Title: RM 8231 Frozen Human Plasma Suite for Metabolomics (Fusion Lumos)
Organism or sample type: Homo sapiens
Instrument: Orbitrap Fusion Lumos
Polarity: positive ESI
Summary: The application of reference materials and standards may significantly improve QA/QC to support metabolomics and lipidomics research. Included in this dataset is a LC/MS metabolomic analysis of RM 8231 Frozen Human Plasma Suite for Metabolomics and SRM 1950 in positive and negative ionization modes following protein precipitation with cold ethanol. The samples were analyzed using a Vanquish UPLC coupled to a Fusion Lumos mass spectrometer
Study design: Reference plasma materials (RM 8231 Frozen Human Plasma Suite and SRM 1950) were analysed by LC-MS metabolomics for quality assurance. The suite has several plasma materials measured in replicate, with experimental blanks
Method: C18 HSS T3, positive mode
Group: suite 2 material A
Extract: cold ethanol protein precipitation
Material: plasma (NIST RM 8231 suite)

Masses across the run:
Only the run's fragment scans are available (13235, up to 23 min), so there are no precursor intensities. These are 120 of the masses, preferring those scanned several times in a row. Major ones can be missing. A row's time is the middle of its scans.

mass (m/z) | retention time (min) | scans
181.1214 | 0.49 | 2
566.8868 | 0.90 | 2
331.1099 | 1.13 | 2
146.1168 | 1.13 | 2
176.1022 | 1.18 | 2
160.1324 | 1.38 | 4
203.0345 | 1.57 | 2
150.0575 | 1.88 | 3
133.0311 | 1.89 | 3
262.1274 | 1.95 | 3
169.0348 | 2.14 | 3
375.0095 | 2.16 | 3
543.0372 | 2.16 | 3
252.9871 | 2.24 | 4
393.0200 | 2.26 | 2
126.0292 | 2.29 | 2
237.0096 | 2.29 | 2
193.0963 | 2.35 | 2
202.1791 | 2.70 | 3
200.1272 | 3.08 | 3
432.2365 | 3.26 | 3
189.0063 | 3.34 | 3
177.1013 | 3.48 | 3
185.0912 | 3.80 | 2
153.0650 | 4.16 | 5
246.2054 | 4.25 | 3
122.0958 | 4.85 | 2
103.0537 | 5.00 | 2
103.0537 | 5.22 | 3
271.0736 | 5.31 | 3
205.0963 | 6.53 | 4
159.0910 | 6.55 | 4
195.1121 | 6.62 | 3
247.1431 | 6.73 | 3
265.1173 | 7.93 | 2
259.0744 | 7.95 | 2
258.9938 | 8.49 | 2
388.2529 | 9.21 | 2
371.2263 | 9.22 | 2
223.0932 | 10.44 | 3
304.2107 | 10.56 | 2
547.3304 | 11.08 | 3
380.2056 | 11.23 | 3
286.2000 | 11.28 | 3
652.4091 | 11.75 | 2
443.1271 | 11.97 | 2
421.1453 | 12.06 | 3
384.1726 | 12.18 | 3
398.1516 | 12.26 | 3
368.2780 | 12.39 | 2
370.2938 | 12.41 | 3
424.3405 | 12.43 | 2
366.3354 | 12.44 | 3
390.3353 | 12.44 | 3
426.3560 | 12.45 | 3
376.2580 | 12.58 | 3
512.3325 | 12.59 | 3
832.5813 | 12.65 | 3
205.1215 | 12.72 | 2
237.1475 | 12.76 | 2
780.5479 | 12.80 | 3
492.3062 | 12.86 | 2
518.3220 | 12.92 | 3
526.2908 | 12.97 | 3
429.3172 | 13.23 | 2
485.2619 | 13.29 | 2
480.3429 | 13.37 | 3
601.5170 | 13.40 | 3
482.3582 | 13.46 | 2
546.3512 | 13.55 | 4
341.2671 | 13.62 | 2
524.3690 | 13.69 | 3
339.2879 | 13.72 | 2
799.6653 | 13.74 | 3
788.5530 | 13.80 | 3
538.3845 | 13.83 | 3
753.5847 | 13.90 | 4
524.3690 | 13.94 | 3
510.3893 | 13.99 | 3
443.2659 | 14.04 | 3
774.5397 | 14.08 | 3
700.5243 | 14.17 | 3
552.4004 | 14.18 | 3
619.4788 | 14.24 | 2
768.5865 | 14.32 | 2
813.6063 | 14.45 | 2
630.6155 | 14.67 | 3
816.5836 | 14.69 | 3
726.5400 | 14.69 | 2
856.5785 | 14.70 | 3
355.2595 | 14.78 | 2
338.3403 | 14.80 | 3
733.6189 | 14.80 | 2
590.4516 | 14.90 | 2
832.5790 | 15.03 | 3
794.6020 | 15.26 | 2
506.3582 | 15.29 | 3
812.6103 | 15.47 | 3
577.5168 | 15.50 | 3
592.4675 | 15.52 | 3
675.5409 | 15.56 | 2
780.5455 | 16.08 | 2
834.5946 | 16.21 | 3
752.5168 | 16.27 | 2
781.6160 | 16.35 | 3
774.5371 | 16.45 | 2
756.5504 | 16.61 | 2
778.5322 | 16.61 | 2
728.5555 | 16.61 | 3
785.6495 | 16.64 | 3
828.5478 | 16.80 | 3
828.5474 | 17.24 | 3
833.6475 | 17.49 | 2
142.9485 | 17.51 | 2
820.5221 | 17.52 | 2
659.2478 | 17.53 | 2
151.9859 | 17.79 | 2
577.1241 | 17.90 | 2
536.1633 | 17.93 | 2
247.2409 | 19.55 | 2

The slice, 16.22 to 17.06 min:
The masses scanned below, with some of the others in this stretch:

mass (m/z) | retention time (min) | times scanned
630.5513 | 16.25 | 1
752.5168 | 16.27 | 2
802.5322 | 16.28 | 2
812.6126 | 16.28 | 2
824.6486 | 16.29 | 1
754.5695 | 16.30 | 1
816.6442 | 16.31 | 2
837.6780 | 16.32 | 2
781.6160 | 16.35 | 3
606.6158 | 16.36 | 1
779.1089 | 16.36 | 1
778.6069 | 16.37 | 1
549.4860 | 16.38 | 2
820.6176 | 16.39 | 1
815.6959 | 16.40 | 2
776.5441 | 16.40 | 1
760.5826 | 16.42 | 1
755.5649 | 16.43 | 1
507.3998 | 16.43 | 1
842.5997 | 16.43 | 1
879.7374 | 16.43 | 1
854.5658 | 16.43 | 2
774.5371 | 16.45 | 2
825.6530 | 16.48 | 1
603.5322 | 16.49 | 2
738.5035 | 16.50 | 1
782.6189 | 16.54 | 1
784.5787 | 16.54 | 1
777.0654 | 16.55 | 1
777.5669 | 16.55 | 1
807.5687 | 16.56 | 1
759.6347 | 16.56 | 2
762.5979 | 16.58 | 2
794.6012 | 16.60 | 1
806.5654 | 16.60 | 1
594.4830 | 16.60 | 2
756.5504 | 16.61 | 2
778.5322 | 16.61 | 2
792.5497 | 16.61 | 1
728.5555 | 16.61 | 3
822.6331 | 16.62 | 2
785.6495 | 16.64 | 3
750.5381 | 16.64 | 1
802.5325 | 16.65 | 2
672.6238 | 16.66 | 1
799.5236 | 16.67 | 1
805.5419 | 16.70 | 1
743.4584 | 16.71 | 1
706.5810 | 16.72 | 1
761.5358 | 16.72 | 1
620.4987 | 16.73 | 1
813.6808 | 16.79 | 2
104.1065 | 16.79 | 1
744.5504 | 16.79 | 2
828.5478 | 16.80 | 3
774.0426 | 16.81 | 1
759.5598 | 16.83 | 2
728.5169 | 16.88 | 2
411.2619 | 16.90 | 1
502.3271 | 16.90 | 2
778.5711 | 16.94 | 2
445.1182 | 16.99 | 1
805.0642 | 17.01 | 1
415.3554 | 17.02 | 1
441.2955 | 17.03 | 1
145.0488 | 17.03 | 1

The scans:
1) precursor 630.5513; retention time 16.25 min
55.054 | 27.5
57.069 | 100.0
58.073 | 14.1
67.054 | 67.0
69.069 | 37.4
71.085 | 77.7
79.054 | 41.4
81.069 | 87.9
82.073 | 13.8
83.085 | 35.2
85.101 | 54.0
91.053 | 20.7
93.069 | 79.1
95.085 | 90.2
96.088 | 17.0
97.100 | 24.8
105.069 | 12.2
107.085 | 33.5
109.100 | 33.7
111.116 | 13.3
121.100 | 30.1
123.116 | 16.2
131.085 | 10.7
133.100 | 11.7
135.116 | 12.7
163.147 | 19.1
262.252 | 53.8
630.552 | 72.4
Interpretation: Best ion formula, uncertain: C41H73O4+. What was isolated is the M+1 isotope of that ion.

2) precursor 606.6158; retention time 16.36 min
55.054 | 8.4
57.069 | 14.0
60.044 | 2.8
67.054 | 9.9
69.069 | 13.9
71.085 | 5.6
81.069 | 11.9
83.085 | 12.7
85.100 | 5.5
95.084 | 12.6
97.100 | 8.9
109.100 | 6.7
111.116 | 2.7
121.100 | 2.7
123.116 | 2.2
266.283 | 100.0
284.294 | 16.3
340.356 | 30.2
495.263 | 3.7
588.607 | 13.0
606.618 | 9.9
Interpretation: Ion formula C40H80NO2+; adduct and structure open. A better scan would help confirm this.

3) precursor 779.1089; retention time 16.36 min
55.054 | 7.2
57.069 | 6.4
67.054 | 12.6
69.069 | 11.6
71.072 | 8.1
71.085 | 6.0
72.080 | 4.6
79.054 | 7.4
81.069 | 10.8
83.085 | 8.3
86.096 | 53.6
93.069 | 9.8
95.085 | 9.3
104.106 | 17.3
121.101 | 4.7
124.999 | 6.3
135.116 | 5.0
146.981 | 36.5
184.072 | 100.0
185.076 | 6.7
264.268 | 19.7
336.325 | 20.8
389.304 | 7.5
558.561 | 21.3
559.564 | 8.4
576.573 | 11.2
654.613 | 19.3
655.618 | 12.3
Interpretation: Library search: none. Formula: undetermined. Small ions: 104.106 C5H14NO+, 86.096 C5H12N+, 81.069 C6H9+, 69.069 C5H9+, 67.054 C5H7+. Possible markers: 104.106 (choline).

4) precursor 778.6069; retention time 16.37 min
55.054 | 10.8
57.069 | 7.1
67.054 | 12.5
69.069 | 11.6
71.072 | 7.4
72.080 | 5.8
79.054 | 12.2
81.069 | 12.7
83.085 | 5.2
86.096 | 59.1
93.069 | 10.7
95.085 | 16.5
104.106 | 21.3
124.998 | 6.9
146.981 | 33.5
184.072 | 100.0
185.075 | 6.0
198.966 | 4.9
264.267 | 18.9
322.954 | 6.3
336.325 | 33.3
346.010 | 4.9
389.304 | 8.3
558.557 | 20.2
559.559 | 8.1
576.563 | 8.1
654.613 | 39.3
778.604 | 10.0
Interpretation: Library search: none. Formula: undetermined. Small ions: 104.106 C5H14NO+, 95.085 C7H11+, 86.096 C5H12N+, 81.069 C6H9+, 67.054 C5H7+. Possible markers: 104.106 (choline).

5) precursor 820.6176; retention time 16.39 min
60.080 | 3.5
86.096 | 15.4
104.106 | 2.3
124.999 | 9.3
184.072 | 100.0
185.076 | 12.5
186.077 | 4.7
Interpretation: [M+H]+ of PC O-40:6, C48H86NO7P (rule-based lipid annotation).

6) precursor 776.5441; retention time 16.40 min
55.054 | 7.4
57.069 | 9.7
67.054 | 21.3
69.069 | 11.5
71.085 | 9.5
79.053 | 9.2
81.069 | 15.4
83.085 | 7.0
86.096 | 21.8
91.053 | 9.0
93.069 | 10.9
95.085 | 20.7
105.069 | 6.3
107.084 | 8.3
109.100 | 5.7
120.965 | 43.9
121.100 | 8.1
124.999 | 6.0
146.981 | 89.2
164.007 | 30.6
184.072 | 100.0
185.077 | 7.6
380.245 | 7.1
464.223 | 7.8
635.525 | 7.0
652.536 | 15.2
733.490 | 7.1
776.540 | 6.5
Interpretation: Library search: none. Formula: undetermined. Small ions: 95.085 C7H11+, 86.096 C5H12N+, 81.069 C6H9+, 69.069 C5H9+, 67.054 C5H7+.

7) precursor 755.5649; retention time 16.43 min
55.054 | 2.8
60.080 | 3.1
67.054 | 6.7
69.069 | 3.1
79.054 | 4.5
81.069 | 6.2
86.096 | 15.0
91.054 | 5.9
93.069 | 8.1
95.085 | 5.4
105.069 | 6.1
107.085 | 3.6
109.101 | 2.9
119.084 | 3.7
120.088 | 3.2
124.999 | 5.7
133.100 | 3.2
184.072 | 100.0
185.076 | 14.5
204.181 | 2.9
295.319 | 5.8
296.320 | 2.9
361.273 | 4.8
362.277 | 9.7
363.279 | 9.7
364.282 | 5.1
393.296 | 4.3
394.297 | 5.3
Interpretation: Best ion formula, uncertain: C40H81N2NaO7P+. Another ion of the same compound would help confirm this.

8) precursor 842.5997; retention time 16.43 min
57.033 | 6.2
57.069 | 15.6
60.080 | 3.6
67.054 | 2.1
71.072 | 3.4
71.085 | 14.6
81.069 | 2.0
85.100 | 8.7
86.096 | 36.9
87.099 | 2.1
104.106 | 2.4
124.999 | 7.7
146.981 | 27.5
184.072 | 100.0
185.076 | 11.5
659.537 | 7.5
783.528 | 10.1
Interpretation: Comes out with scan 5, and together they fit one molecule, C48H86NO7P, as [M+H]+ there and [M+Na]+ here. That would make the ion C48H86NNaO7P+.

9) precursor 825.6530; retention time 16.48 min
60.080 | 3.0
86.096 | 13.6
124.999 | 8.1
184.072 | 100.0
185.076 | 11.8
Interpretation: Likely the lipid PC O-40:4 (C48H90NO7P, [M+H]+). What was isolated is the M+1 isotope of that ion.

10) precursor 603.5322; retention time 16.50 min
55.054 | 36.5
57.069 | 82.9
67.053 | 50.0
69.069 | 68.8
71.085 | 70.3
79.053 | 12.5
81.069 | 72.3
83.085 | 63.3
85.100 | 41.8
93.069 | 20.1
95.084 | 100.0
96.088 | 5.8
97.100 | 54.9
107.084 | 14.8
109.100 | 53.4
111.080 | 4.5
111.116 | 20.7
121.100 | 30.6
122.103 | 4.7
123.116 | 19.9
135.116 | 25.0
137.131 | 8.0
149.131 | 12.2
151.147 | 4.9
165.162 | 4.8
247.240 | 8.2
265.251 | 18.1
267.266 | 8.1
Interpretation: Ion C39H71O4+, likely [M+H-H2O]+ of C39H72O5; structure open. Class: Glycerolipids.

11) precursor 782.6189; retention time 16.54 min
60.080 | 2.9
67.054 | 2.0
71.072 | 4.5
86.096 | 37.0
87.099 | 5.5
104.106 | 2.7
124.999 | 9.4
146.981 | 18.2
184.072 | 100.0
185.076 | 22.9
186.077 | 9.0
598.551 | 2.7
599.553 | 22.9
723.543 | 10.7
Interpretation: Best ion formula, uncertain: C43H87N2NaO6P+. What was isolated is the M+1 isotope of that ion.

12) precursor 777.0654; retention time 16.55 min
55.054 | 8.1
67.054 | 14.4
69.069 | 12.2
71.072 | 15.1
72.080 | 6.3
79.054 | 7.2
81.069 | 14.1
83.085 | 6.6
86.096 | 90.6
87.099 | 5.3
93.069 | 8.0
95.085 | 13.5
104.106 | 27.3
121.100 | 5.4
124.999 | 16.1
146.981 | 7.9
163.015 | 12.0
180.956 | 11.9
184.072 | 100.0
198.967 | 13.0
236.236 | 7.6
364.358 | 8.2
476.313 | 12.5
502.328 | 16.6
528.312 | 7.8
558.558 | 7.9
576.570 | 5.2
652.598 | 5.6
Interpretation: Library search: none. Formula: undetermined. Small ions: 104.106 C5H14NO+, 95.085 C7H11+, 86.096 C5H12N+, 81.069 C6H9+, 67.054 C5H7+. Possible markers: 104.106 (choline).

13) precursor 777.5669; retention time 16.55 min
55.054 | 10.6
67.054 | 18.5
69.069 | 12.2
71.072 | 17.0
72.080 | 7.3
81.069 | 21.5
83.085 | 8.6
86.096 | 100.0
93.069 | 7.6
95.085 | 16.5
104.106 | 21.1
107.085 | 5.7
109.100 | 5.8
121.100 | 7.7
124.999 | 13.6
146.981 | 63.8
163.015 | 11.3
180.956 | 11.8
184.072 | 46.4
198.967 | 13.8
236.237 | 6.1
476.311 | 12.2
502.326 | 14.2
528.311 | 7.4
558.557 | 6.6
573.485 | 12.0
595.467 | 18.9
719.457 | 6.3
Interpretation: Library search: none. Formula: undetermined. Small ions: 104.106 C5H14NO+, 95.085 C7H11+, 86.096 C5H12N+, 81.069 C6H9+, 67.054 C5H7+. Possible markers: 104.106 (choline).

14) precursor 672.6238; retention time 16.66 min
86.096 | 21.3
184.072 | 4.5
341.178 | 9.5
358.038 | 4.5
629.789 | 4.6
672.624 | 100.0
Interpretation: Ion formula C42H83NNaO3+; adduct and structure open. Another ion of the same compound would help confirm this.

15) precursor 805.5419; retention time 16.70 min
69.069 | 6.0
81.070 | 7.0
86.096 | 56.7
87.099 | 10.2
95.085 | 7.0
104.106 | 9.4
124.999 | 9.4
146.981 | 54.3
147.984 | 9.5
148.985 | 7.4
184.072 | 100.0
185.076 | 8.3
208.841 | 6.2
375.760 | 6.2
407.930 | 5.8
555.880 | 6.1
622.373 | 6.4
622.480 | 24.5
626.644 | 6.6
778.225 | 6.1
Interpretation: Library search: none. Formula: undetermined. Small ions: 104.106 C5H14NO+, 95.085 C7H11+, 86.096 C5H12N+, 81.070 C6H9+, 69.069 C5H9+.

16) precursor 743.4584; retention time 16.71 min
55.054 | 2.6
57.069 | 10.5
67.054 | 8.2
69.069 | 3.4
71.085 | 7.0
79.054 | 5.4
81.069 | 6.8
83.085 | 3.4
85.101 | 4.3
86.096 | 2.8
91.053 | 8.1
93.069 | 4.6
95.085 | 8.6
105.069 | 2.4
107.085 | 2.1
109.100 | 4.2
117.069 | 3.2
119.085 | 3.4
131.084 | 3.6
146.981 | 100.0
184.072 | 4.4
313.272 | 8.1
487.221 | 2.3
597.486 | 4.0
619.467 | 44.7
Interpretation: Best ion formula, uncertain: C41H69NaO8P+. Another ion of the same compound would help confirm this.

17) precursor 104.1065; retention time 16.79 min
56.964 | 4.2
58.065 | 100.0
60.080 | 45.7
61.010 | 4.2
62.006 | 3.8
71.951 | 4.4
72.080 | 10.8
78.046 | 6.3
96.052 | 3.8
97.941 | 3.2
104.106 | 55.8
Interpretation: [M]+ of C5H14NO; a weak lead is Choline, C[N+](C)(C)CCO or something close to it.
Ranked candidates for C5H14NO [M]+: Choline, C[N+](C)(C)CCO 45%; none of these 55%

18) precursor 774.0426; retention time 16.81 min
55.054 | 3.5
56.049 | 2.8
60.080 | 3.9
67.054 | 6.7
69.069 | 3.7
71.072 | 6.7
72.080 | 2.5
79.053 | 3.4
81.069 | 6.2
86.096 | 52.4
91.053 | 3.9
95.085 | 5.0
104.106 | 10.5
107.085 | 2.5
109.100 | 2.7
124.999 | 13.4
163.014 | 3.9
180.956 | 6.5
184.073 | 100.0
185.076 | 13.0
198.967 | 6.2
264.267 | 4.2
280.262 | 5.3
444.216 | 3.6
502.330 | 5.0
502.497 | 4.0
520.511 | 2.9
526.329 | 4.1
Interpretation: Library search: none. Formula: undetermined. Small ions: 104.106 C5H14NO+, 86.096 C5H12N+, 81.069 C6H9+, 67.054 C5H7+.

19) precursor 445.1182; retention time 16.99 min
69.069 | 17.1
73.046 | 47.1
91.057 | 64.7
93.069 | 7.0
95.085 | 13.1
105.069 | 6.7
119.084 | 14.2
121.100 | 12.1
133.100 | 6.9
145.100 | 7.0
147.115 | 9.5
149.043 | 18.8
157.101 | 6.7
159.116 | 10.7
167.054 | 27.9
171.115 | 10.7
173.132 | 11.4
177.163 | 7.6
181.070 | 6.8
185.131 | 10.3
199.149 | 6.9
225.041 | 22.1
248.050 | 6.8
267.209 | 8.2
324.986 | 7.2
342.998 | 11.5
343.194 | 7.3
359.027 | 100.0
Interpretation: Reads as siloxane background ion.

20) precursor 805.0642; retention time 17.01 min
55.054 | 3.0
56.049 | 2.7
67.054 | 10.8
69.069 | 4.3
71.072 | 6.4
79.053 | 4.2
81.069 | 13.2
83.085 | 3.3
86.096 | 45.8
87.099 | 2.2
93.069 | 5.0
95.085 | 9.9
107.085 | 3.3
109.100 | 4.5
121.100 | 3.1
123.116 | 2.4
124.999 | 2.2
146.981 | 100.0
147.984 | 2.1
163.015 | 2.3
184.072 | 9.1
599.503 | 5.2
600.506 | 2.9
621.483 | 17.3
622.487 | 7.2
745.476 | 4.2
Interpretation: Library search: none. Formula: undetermined. Small ions: 95.085 C7H11+, 86.096 C5H12N+, 81.069 C6H9+, 67.054 C5H7+.

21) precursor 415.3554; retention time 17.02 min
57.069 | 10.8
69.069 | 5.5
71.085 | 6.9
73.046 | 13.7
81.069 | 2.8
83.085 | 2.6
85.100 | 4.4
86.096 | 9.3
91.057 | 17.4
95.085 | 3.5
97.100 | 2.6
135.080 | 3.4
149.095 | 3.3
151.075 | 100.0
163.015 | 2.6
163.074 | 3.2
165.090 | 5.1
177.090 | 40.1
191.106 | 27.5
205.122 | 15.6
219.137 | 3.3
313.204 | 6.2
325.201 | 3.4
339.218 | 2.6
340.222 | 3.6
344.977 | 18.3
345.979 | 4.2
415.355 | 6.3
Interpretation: Best ion formula, uncertain: C28H47O2+.
Ranked candidates for C28H46O2 [M+H]+: CC(C)=CCCC(C)CCCC(C)CCCC1(C)CCc2cc(O)c(C)c(C)c2O1 8%; CC(=CCCC1(C)CCc2c(C)c(O)cc(C)c2O1)CCCC(C)CCCC(C)C 4%; CC(=CCC1=C(C)C(=O)C=C(C)C1=O)CCCC(C)CCCC(C)CCCC(C)C 3%; none of these 85%

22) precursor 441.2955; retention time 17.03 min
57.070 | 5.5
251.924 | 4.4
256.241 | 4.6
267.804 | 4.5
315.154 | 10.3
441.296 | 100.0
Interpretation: [M+Na]+ of C26H42O4; a weak lead is Bis(3,5,5-trimethylhexyl) phthalate, CC(CCOC(=O)c1ccccc1C(=O)OCCC(C)CC(C)(C)C)CC(C)(C)C or something close to it.

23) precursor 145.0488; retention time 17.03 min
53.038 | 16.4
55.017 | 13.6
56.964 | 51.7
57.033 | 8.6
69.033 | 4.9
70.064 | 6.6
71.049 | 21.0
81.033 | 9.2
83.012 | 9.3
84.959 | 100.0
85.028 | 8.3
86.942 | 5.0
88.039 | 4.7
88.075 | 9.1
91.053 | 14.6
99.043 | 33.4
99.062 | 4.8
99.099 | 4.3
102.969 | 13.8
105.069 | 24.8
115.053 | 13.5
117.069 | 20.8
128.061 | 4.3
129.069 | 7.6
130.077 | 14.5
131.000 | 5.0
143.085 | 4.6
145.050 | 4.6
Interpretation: Ion formula C6H9O4+; adduct and structure open. Much of the strong signal is not assigned to this ion.

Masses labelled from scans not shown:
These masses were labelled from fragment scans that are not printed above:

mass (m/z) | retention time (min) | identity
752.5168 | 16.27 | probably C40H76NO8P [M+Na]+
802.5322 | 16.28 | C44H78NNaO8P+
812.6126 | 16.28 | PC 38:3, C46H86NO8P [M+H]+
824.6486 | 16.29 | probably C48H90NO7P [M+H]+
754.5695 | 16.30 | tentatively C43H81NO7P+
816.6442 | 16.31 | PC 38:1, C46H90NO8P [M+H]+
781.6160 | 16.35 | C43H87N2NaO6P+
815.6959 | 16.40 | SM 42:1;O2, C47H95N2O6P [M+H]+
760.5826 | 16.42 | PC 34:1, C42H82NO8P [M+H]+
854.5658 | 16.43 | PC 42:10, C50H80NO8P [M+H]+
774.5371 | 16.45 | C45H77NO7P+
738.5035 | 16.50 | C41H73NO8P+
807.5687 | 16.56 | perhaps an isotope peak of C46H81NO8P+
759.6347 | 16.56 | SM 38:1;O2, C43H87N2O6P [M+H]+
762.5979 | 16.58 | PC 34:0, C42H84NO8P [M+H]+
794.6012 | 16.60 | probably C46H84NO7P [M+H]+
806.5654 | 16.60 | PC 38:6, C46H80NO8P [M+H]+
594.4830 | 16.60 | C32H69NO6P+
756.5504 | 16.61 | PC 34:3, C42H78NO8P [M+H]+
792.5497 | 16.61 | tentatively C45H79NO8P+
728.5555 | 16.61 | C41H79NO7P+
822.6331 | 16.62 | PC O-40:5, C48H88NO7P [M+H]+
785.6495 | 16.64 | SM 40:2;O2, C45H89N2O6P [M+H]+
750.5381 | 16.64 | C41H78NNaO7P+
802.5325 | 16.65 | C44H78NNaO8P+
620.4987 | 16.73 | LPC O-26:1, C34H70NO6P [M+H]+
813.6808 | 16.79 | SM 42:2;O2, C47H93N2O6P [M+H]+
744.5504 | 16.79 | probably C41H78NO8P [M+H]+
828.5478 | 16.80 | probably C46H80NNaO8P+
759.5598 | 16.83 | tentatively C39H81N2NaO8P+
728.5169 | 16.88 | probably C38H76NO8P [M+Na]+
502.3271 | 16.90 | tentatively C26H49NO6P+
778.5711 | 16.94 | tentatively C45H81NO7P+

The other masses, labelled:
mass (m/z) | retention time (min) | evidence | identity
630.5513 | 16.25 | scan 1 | perhaps an isotope peak of C41H73O4+
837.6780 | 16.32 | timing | probably [M+Na]+ of the molecule that gives 815.6959 (SM 42:1;O2)
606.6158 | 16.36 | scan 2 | probably C40H80NO2+
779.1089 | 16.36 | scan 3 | not assigned
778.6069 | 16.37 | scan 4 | not assigned
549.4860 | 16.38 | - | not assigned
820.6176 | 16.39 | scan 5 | PC O-40:6, C48H86NO7P [M+H]+
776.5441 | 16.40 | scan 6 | not assigned
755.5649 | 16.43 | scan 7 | tentatively C40H81N2NaO7P+
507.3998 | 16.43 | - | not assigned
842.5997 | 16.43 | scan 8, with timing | probably [M+Na]+ of the molecule that gives 820.6176 (PC O-40:6)
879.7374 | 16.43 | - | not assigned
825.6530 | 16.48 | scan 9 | perhaps an isotope peak of C48H91NO7P+
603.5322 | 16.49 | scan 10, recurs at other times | probably C39H72O5 [M+H-H2O]+ (perhaps background, or a peak's tail)
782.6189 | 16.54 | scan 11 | perhaps an isotope peak of C43H87N2NaO6P+
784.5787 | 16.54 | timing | probably [M+Na]+ of the molecule that gives 762.5979 (PC 34:0)
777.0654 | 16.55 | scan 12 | not assigned
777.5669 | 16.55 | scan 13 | not assigned
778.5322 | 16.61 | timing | probably [M+Na]+ of the molecule that gives 756.5504 (PC 34:3)
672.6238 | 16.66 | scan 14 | probably C42H83NNaO3+
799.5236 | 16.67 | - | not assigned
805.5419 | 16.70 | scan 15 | not assigned
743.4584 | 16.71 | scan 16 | tentatively C41H69NaO8P+
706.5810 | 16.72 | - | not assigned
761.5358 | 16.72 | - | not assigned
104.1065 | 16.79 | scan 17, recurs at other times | tentatively Choline or an isomer, C5H14NO [M]+ (perhaps background, or a peak's tail)
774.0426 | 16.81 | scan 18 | not assigned
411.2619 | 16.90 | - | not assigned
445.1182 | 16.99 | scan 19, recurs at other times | probably a siloxane background ion (perhaps background, or a peak's tail)
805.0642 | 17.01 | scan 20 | not assigned
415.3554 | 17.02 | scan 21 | tentatively C28H47O2+
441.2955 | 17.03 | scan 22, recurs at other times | tentatively Bis(3,5,5-trimethylhexyl) phthalate or an isomer, C26H42O4 [M+Na]+, usually a lab contaminant (perhaps background, or a peak's tail)
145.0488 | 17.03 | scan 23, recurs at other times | probably C6H9O4+ (the spectrum may be mixed) (perhaps background, or a peak's tail)

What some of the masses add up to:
- At 16.39 min, 2 masses probably come from one molecule, PC O-40:6 (C48H86NO7P): 820.6176 [M+H]+ and 842.5997 [M+Na]+.
- At 16.40 min, 2 masses probably come from one molecule, SM 42:1;O2 (C47H95N2O6P): 815.6959 [M+H]+ and 837.6780 [M+Na]+.
- At 16.58 min, 2 masses probably come from one molecule, PC 34:0 (C42H84NO8P): 762.5979 [M+H]+ and 784.5787 [M+Na]+.
- At 16.61 min, 2 masses probably come from one molecule, PC 34:3 (C42H78NO8P): 756.5504 [M+H]+ and 778.5322 [M+Na]+.